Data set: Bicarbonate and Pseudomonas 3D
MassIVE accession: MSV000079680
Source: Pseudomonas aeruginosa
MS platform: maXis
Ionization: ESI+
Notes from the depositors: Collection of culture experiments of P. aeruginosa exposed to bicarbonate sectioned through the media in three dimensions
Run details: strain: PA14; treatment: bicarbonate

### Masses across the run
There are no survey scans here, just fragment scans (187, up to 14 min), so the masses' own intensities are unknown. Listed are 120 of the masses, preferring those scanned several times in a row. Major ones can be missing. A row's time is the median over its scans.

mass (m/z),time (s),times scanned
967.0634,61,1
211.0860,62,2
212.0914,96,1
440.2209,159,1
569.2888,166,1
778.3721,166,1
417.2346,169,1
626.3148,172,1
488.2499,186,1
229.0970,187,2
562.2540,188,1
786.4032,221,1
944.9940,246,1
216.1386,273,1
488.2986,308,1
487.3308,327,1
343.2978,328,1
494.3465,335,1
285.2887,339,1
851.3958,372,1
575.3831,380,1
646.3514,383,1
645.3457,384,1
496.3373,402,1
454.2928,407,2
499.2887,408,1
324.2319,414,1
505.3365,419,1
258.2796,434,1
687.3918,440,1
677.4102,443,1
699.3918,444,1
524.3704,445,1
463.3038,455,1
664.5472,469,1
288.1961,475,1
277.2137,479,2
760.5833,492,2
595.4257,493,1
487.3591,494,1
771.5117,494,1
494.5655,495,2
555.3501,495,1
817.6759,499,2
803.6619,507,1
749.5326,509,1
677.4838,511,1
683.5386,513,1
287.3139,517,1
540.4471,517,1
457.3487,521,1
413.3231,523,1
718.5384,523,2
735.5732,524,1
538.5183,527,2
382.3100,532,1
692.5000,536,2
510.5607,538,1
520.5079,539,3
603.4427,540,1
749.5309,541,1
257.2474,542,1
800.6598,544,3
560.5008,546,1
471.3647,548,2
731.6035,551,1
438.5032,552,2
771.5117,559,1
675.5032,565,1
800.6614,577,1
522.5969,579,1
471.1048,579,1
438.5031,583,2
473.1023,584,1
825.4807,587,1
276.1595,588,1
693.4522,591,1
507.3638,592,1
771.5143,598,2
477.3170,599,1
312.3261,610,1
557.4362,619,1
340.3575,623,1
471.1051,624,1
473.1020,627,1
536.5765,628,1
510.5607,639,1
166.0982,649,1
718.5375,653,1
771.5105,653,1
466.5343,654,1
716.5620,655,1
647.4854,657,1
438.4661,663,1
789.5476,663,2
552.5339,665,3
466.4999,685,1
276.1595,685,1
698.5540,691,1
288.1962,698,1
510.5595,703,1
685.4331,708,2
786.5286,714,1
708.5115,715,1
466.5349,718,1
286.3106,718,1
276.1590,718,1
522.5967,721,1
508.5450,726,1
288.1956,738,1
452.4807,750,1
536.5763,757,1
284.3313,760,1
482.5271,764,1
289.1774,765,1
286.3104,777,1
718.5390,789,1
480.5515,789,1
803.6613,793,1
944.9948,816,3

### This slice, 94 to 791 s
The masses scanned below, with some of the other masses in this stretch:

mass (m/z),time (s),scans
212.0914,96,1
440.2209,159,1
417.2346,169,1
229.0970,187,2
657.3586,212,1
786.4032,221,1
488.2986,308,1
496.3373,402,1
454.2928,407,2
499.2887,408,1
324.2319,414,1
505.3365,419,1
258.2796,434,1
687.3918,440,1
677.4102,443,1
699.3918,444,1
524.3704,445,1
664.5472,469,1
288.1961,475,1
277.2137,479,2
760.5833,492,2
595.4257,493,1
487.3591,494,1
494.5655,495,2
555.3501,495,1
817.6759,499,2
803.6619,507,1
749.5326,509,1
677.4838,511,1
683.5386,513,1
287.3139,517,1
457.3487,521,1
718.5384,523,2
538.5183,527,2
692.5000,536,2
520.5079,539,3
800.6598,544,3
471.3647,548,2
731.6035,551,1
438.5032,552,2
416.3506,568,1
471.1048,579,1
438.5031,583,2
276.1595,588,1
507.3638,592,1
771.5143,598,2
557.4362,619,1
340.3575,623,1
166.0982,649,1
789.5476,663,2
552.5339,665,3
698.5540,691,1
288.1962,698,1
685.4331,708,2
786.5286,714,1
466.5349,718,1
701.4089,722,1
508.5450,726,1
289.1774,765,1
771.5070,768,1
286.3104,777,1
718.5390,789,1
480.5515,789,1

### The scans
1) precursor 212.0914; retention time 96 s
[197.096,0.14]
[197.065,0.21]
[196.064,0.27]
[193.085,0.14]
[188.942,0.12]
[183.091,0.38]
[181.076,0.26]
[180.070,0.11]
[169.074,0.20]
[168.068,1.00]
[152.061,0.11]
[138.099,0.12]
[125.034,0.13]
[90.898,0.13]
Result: Formula: undetermined. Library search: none.

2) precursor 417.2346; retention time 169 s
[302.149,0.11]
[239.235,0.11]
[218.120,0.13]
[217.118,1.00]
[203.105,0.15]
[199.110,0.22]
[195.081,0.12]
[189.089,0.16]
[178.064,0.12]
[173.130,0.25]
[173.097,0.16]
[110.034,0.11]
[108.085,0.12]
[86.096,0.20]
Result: Fragments with one fitting formula: 110.034 C4H4N3O+, 86.096 C5H12N+. Possible markers: 86.096 (leucine or isoleucine immonium). Formula: undetermined. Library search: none.

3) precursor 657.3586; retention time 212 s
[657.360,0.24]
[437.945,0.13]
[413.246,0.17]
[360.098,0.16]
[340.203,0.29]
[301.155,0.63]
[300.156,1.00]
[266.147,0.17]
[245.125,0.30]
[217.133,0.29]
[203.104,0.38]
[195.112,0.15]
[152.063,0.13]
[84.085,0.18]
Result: Formula: undetermined. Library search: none.

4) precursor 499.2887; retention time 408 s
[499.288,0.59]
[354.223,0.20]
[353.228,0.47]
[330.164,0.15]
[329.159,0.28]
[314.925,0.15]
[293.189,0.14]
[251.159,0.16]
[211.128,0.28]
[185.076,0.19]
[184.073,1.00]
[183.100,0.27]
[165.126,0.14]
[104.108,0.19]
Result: Neutral losses: C6H10O4 to 353.228. Formula: undetermined. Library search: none.

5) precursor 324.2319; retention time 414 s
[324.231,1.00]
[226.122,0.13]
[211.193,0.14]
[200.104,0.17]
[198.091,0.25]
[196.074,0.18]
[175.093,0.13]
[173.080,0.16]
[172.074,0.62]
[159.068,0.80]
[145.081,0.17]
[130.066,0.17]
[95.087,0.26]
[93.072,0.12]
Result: Best ion formula, uncertain: C22H30NO+.

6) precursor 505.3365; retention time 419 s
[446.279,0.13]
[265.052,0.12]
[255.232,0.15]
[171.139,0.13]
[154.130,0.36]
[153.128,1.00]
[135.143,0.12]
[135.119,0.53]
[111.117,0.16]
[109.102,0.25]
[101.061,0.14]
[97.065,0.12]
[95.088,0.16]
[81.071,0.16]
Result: [M+H]+ of C26H48O9; a weak lead is Rha-C10-C10, CCCCCCCC(CC(=O)O)OC(=O)CC(CCCCCCC)OC1OC(C)C(O)C(O)C1O or something close to it.

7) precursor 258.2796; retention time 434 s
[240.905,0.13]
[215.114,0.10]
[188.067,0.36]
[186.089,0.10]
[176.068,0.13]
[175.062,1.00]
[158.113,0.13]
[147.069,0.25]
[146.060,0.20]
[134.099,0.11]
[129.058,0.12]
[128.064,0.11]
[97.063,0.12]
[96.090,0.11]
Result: Best ion formula, uncertain: C16H36NO+. Some main peaks are unassigned, so the spectrum may be mixed.

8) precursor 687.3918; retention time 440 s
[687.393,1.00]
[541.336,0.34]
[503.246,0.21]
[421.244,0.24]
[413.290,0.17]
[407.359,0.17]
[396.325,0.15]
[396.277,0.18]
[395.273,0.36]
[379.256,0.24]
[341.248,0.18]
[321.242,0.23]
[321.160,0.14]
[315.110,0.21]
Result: Best ion formula, uncertain: C33H60NaO13+. A better scan would help confirm this.

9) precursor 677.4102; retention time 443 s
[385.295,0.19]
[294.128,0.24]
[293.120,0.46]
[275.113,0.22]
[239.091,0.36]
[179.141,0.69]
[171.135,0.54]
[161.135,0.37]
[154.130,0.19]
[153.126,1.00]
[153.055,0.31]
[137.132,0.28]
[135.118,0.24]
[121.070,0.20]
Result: Best ion formula, uncertain: C34H61O13+. A better scan would help confirm this. Some main peaks are unassigned, so the spectrum may be mixed.

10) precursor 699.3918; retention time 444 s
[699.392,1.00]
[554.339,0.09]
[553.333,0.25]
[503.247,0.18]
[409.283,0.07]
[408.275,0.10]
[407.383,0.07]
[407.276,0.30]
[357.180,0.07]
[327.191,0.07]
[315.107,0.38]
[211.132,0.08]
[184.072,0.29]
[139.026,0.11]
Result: Neutral losses: C6H10O4 to 553.333. Formula: undetermined. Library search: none.

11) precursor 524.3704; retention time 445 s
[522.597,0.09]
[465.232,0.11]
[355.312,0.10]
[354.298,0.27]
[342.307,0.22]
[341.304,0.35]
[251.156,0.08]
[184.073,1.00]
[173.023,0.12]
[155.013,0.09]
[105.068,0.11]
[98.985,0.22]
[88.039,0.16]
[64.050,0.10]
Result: Best ion formula, uncertain: C26H55NO7P+. Class: Glycerophospholipids.
Assigned peaks:
- 354.298 = C21H40NO3+
- 341.304 = C21H41O3+
- 184.073 = C5H15NO4P+
- 98.985 = H4O4P+
- 88.039 = C3H6NO2+

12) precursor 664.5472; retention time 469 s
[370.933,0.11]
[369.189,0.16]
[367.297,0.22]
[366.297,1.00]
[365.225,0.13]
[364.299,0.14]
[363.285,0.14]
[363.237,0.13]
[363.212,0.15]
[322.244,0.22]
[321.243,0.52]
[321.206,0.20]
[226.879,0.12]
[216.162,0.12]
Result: Best ion formula, uncertain: C40H74NO6+. A better scan would help confirm this.
Assigned peaks:
- 366.297 = C22H40NO3+
- 364.299 = C26H38N+
- 321.243 = C20H33O3+
- 321.206 = C19H29O4+

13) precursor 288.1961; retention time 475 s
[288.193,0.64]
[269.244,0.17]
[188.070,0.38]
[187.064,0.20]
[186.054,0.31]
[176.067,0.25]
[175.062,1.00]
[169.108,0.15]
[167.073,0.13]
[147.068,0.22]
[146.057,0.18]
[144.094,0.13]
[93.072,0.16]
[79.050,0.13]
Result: The ion is C18H26NO2+.

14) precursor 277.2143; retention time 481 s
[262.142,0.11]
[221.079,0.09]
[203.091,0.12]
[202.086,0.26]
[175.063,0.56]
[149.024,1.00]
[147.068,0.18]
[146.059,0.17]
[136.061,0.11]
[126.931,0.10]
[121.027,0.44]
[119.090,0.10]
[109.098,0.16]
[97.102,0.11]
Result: Fragments with one fitting formula: 97.102 C7H13+. Formula: undetermined. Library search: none.

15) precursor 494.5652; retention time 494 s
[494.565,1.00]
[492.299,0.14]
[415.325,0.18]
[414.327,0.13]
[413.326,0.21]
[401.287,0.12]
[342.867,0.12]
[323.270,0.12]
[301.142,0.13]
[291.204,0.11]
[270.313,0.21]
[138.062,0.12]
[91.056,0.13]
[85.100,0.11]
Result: Best ion formula, uncertain: C34H72N+. Some main peaks are unassigned, so the spectrum may be mixed.

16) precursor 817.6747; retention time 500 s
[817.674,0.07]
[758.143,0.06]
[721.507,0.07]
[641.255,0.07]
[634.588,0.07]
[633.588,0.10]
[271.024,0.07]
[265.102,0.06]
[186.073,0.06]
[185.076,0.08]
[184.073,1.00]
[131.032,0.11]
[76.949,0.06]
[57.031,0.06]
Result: A weak lead: PC O-38:2, C46H90NO7P, [M+NH4]+. A better scan would help confirm this.
Assigned peaks:
- 817.674 = C46H94N2O7P+ (precursor)
- 633.588 = C40H77N2O3+
- 184.073 = C5H15NO4P+

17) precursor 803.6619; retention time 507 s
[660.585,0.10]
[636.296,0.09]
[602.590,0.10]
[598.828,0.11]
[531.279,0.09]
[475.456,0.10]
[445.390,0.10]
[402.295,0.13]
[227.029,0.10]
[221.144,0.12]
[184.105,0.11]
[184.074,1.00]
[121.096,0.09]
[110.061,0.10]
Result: Best ion formula, uncertain: C45H92N2O7P+.
Assigned peaks:
- 184.074 = C5H15NO4P+
- 121.096 = C4H13N2O2+

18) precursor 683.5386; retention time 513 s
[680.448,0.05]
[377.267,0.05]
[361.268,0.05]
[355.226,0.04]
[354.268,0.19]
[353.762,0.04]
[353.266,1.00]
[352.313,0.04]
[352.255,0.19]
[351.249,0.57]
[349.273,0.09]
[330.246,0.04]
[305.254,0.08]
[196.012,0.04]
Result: Best ion formula, uncertain: C38H76NaO8+. A better scan would help confirm this.
Assigned peaks:
- 351.249 = C19H36NaO4+

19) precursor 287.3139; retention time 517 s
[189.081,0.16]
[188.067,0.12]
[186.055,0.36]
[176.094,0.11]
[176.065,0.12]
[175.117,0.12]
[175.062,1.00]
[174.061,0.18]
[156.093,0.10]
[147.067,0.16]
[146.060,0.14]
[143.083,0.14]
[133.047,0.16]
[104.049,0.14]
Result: Formula: undetermined. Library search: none.

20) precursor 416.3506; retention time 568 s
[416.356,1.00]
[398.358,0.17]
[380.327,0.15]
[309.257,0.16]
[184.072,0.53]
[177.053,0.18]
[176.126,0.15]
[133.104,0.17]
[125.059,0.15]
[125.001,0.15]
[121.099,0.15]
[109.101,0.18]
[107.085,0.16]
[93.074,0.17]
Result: Neutral losses: 2 H2O to 380.327. Fragments with one fitting formula: 109.101 C8H13+, 107.085 C8H11+. Formula: undetermined. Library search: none.

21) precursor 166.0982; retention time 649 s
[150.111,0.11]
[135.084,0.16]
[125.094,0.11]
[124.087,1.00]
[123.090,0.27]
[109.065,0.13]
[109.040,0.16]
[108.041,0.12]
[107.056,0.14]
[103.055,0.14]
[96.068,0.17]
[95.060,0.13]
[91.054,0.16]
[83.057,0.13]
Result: Neutral losses: C2H2O to 124.087. Fragments with one fitting formula: 91.054 C7H7+. Possible markers: 91.054 (benzyl or tropylium). Formula candidates: C8H12N3O+ 0.09. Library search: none.

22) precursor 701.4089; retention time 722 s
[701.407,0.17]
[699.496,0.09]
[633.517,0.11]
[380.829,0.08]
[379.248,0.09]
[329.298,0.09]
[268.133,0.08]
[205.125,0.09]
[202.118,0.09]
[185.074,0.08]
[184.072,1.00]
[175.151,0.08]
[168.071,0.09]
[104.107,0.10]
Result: Fragments with one fitting formula: 104.107 C5H14NO+. Formula: undetermined. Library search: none.

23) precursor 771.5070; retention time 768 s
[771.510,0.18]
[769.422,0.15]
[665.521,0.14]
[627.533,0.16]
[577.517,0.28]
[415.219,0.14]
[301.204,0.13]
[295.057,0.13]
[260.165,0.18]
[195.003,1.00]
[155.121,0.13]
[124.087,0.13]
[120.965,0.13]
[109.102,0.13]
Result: Fragments with one fitting formula: 109.102 C8H13+. Formula: undetermined. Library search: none.

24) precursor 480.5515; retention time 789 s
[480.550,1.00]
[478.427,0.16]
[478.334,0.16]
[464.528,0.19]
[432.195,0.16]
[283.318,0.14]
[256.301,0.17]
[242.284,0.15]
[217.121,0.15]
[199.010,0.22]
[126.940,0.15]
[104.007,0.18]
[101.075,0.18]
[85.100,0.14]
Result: Best ion formula, uncertain: C33H70N+. Some main peaks are unassigned, so the spectrum may be mixed.

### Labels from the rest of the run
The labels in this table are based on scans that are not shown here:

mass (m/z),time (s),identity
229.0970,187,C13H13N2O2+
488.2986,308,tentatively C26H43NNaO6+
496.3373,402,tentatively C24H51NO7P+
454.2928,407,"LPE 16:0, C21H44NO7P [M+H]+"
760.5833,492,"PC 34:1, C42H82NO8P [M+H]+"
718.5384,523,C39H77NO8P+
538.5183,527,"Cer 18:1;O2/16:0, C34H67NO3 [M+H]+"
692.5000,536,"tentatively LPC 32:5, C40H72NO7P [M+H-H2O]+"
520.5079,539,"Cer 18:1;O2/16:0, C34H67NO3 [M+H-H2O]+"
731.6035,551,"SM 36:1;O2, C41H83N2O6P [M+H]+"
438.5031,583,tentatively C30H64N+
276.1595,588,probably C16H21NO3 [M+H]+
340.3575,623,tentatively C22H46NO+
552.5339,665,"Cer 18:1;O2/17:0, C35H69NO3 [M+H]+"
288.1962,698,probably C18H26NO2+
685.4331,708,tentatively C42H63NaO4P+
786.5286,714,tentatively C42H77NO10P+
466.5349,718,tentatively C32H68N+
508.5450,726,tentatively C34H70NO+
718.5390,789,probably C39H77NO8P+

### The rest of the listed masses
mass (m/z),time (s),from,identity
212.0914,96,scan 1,no label
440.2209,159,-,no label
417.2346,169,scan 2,no label
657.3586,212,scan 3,no label
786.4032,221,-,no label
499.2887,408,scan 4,no label
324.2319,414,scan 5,tentatively C22H30NO+
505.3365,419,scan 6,"tentatively Rha-C10-C10 or an isomer, C26H48O9 [M+H]+"
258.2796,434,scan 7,tentatively C16H36NO+ (the spectrum may be mixed)
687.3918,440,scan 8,tentatively C33H60NaO13+
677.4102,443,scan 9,tentatively C34H61O13+ (the spectrum may be mixed)
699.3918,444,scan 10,no label
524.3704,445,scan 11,tentatively C26H55NO7P+
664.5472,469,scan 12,tentatively C40H74NO6+
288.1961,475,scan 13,probably C18H26NO2+
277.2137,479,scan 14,no label
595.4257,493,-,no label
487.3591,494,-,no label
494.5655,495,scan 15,tentatively C34H72N+ (the spectrum may be mixed)
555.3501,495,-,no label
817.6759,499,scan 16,"tentatively PC O-38:2, C46H90NO7P [M+NH4]+"
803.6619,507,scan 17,tentatively C45H92N2O7P+
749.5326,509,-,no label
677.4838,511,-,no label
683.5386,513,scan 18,tentatively C38H76NaO8+
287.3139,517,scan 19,no label
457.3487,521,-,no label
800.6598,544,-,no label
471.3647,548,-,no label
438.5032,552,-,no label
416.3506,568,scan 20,no label
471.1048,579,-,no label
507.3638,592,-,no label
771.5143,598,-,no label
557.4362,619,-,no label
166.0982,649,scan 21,no label
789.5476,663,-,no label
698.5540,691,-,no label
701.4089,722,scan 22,no label
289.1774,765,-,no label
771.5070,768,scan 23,no label
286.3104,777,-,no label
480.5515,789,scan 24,tentatively C33H70N+ (the spectrum may be mixed)